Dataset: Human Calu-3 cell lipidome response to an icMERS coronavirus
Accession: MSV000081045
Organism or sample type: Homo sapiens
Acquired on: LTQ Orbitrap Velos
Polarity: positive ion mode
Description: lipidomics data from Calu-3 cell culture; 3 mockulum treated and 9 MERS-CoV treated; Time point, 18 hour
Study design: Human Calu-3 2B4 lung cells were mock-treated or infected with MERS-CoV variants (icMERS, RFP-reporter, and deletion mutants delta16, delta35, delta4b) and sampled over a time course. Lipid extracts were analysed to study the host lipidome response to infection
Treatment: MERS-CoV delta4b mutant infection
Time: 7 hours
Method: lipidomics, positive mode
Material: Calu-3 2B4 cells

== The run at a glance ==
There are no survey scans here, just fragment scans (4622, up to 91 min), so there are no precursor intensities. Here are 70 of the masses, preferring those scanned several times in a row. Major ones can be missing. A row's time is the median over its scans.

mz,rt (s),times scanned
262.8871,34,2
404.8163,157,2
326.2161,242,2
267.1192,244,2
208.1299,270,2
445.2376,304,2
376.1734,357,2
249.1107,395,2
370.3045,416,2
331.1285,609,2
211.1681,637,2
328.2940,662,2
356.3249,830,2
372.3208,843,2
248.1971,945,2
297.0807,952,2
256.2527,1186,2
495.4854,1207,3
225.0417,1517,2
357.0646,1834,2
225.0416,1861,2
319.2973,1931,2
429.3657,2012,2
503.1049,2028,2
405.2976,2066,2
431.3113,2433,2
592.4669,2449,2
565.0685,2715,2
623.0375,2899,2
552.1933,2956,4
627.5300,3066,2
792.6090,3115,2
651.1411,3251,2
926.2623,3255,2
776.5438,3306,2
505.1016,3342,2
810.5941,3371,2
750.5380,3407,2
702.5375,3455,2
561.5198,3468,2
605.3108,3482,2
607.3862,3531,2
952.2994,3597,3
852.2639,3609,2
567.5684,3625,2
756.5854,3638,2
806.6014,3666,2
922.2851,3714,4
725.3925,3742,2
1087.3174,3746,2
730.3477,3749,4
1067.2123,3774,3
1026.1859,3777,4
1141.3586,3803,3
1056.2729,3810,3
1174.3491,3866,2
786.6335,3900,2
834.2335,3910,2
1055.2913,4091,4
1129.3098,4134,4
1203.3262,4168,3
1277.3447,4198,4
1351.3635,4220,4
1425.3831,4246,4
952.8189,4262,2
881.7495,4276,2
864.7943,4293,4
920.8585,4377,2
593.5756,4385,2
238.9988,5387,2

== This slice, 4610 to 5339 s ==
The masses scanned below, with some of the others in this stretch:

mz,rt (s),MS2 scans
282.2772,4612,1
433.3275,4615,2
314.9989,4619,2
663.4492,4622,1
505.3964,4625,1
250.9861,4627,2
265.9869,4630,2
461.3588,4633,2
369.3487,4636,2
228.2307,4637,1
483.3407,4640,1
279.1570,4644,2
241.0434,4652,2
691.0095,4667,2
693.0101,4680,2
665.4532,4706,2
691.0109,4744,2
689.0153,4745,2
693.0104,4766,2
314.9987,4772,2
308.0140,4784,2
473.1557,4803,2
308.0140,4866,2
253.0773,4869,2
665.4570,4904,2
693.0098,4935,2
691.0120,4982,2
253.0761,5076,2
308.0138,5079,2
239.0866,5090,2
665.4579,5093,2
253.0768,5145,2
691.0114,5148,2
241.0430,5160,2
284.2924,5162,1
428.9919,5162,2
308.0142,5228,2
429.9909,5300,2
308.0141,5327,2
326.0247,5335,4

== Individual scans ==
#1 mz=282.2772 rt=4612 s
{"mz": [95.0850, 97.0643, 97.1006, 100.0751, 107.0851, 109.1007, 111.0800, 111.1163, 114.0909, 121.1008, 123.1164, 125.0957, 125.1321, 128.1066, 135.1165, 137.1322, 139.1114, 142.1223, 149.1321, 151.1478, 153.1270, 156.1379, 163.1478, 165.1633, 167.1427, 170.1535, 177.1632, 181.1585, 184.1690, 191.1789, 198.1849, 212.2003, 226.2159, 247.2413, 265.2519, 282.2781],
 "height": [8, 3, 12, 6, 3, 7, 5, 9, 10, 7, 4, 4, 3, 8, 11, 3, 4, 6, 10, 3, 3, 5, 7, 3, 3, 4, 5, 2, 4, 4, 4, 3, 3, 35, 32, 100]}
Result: A weak lead: FA 18:1 amide, C18H35NO, [M+H]+. (p = 0.61).
Assigned peaks:
282.2781 = C18H36NO+ (precursor)
265.2519 = C18H33O+
247.2413 = C18H31+
226.2159 = C14H28NO+
212.2003 = C13H26NO+
198.1849 = C12H24NO+
184.1690 = C11H22NO+
181.1585 = C12H21O+
170.1535 = C10H20NO+
167.1427 = C11H19O+
165.1633 = C12H21+
156.1379 = C9H18NO+
153.1270 = C10H17O+
151.1478 = C11H19+
149.1321 = C11H17+
142.1223 = C8H16NO+
139.1114 = C9H15O+
137.1322 = C10H17+
135.1165 = C10H15+
128.1066 = C7H14NO+
125.1321 = C9H17+
125.0957 = C8H13O+
123.1164 = C9H15+
121.1008 = C9H13+
114.0909 = C6H12NO+
111.1163 = C8H15+
111.0800 = C7H11O+
109.1007 = C8H13+
107.0851 = C8H11+
100.0751 = C5H10NO+
97.1006 = C7H13+
97.0643 = C6H9O+
95.0850 = C7H11+

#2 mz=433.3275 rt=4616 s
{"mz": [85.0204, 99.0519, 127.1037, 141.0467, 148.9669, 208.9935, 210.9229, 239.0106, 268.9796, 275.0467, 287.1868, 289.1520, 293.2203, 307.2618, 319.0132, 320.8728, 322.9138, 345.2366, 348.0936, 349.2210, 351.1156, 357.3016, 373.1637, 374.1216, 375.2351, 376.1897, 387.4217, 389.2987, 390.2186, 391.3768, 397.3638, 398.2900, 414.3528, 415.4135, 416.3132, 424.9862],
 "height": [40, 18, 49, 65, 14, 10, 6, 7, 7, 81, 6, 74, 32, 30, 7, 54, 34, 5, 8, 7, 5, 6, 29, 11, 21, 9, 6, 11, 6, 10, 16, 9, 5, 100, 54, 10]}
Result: Ion formula probably C27H45O4+. A better scan would help confirm this. Much of the strong signal is not assigned to this ion.

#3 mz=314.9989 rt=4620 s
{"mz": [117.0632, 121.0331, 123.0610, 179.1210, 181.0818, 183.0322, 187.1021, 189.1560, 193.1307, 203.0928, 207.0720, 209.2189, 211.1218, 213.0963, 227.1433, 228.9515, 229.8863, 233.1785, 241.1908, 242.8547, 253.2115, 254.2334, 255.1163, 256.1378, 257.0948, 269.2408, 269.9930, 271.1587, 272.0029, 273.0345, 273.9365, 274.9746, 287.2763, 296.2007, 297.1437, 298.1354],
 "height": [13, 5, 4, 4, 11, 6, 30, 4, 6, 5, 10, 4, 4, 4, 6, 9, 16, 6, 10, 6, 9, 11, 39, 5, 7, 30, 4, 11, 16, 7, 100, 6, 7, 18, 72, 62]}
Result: Likely inorganic or metal-containing ion. A better scan would help confirm this. (p = 0.78)

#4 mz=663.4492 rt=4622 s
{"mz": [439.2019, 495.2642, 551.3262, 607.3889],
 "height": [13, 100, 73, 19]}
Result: Tentatively Tris(2,4-di-tert-butylphenyl)phosphate, CC(C)(C)c1ccc(OP(=O)(Oc2ccc(C(C)(C)C)cc2C(C)(C)C)Oc2ccc(C(C)(C)C)cc2C(C)(C)C)c(C(C)(C)C)c1 (C42H63O4P, [M+H]+). (p = 0.54). Likely class: Organic phosphoric acids and derivatives.
Structure candidates for C42H63O4P [M+H]+, most likely first:
Tris(2,4-di-tert-butylphenyl)phosphate, CC(C)(C)c1ccc(OP(=O)(Oc2ccc(C(C)(C)C)cc2C(C)(C)C)Oc2ccc(C(C)(C)C)cc2C(C)(C)C)c(C(C)(C)C)c1, p=0.54
tris(3,5-ditert-butylphenyl) phosphate, CC(C)(C)c1cc(OP(=O)(Oc2cc(C(C)(C)C)cc(C(C)(C)C)c2)Oc2cc(C(C)(C)C)cc(C(C)(C)C)c2)cc(C(C)(C)C)c1, p=0.04
other, p=0.42
Assigned peaks:
607.3889 = C38H56O4P+
551.3262 = C34H48O4P+
495.2642 = C30H40O4P+
439.2019 = C26H32O4P+

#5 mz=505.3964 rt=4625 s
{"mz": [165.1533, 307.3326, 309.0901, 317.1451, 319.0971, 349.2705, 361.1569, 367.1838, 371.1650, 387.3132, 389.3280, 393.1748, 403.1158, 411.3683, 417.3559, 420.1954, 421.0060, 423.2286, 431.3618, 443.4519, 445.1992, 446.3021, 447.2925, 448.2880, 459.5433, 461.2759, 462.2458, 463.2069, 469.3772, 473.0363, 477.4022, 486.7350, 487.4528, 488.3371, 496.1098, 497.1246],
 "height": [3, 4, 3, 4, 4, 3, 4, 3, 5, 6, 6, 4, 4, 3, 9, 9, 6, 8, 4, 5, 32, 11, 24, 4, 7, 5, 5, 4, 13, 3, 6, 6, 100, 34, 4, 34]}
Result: Ion formula probably C30H53N2O4+. A better scan would help confirm this.

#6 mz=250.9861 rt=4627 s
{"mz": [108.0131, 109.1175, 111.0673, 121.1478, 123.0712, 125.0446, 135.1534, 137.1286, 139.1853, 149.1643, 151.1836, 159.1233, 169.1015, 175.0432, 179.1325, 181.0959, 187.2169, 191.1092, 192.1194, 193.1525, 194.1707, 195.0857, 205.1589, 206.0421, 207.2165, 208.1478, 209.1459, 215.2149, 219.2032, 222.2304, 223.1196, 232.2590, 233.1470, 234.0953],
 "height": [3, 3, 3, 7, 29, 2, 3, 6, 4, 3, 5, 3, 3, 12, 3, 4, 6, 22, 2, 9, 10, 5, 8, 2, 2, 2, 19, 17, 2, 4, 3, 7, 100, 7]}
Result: Likely inorganic or metal-containing ion. A better scan would help confirm this. (p = 0.78)

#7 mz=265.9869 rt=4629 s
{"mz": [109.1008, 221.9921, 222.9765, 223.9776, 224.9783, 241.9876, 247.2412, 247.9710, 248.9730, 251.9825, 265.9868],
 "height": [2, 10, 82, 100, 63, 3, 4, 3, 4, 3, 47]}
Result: Likely inorganic or metal-containing ion. (p = 0.80)

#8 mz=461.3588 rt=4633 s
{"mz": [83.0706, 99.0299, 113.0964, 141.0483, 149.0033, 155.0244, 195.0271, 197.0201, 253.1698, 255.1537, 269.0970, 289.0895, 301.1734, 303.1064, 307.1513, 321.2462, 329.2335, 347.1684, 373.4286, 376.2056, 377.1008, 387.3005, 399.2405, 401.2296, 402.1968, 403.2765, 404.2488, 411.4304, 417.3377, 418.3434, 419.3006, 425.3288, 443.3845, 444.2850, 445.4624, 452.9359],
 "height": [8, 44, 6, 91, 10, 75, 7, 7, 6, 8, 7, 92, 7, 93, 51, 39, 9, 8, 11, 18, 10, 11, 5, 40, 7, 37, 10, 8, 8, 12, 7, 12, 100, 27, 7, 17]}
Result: Ion formula probably C29H49O4+. A better scan would help confirm this. Much of the strong signal is not assigned to this ion.

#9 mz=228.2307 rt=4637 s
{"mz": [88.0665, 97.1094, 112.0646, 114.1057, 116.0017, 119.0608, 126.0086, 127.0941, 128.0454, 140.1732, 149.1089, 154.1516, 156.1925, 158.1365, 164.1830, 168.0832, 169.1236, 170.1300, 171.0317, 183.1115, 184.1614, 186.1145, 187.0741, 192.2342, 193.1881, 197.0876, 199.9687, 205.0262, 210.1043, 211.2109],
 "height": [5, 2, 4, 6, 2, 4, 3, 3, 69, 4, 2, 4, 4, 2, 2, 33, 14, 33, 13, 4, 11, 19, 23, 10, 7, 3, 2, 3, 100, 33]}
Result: Composition C14H30NO+; not identified further. A better scan would help confirm this. Much of the strong signal is not assigned to this ion.

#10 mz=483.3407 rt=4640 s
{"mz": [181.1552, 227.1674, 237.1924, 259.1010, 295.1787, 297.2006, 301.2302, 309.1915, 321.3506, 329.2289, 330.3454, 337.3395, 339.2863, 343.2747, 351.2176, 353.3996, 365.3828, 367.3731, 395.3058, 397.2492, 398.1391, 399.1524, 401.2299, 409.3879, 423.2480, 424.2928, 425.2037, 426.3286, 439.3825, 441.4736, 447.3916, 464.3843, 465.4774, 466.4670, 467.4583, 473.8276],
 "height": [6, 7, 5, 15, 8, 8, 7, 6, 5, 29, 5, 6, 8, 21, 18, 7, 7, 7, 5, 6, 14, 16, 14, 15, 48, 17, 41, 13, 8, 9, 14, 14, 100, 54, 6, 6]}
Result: Ion formula probably C29H48NaO4+. Another ion of the same compound would help confirm this.

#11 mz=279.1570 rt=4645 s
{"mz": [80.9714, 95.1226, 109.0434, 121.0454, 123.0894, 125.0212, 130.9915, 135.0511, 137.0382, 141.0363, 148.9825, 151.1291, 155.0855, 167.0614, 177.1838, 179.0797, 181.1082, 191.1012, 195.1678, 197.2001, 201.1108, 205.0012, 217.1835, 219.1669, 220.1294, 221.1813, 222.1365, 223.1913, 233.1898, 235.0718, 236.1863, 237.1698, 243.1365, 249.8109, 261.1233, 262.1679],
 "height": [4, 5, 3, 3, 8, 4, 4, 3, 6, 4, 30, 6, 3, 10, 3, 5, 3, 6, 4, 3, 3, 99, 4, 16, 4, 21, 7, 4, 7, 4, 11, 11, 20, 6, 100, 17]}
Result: Composition C16H23O4+; not identified further. A better scan would help confirm this. Much of the strong signal is not assigned to this ion.

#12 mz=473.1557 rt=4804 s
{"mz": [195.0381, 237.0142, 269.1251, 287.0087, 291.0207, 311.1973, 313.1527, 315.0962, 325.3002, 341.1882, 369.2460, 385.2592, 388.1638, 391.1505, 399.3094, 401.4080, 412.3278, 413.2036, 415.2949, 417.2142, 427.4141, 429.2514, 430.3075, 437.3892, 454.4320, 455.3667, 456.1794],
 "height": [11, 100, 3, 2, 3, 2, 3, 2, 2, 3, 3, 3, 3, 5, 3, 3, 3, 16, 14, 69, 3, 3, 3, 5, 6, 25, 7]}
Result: Ion formula probably C23H26ClN4O5+.

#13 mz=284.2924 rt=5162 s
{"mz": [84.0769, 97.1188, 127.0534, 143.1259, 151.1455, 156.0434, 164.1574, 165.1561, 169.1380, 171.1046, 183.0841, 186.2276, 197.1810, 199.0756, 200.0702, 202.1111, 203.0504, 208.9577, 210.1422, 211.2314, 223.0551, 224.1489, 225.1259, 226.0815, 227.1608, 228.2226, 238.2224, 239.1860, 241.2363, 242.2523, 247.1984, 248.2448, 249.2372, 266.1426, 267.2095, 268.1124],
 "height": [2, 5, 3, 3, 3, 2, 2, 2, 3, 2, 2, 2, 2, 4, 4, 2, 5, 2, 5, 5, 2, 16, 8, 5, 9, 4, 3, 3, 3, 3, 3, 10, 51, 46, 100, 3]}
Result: Ion formula probably C18H38NO+. A better scan would help confirm this. Much of the strong signal is not assigned to this ion.

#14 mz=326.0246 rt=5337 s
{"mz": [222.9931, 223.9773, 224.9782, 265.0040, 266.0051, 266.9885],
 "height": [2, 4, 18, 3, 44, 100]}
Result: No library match. Tentative formulas, best first: C12H12N3O4S2+, score 0.81. The first would be C12H11N3O4S2 as [M+H]+. Under C12H12N3O4S2+: fragments: 266.9885 C10H7N2O3S2+, 266.0051 C10H8N3O2S2+, 224.9782 C8H5N2O2S2+. Losses from the precursor: C2H4O2 to 266.0051.

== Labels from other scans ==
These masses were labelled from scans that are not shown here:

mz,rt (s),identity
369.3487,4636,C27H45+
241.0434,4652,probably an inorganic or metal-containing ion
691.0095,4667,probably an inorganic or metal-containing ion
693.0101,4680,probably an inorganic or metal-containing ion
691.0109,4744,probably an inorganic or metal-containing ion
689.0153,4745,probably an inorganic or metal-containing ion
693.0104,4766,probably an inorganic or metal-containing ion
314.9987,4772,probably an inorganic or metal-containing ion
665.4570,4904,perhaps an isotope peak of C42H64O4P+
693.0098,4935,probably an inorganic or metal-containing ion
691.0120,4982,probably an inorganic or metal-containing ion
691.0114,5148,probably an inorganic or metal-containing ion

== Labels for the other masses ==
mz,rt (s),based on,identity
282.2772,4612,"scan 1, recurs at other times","tentatively FA 18:1 amide, C18H35NO [M+H]+, usually a lab contaminant (perhaps background, or a peak's tail)"
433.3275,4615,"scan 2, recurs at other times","tentatively C27H45O4+ (the spectrum may be mixed) (perhaps background, or a peak's tail)"
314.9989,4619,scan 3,probably an inorganic or metal-containing ion
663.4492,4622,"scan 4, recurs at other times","tentatively Tris(2,4-di-tert-butylphenyl)phosphate, C42H63O4P [M+H]+, usually a lab contaminant (perhaps background, or a peak's tail)"
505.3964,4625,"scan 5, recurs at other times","tentatively C30H53N2O4+ (perhaps background, or a peak's tail)"
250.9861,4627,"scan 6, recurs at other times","probably an inorganic or metal-containing ion (perhaps background, or a peak's tail)"
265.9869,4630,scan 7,probably an inorganic or metal-containing ion
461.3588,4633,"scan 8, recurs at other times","tentatively C29H49O4+ (the spectrum may be mixed) (perhaps background, or a peak's tail)"
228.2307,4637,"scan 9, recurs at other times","probably C14H30NO+ (the spectrum may be mixed) (perhaps background, or a peak's tail)"
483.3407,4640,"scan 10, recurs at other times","tentatively C29H48NaO4+ (perhaps background, or a peak's tail)"
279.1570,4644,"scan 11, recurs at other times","probably C16H23O4+ (the spectrum may be mixed) (perhaps background, or a peak's tail)"
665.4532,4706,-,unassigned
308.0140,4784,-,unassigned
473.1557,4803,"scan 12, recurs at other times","tentatively C23H26ClN4O5+ (perhaps background, or a peak's tail)"
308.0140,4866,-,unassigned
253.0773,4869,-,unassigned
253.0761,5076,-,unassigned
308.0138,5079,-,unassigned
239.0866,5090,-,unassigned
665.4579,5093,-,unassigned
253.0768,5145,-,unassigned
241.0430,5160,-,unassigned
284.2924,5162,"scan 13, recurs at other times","tentatively C18H38NO+ (the spectrum may be mixed) (perhaps background, or a peak's tail)"
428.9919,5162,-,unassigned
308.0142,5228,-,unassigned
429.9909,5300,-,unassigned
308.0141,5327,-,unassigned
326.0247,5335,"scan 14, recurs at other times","unassigned (perhaps background, or a peak's tail)"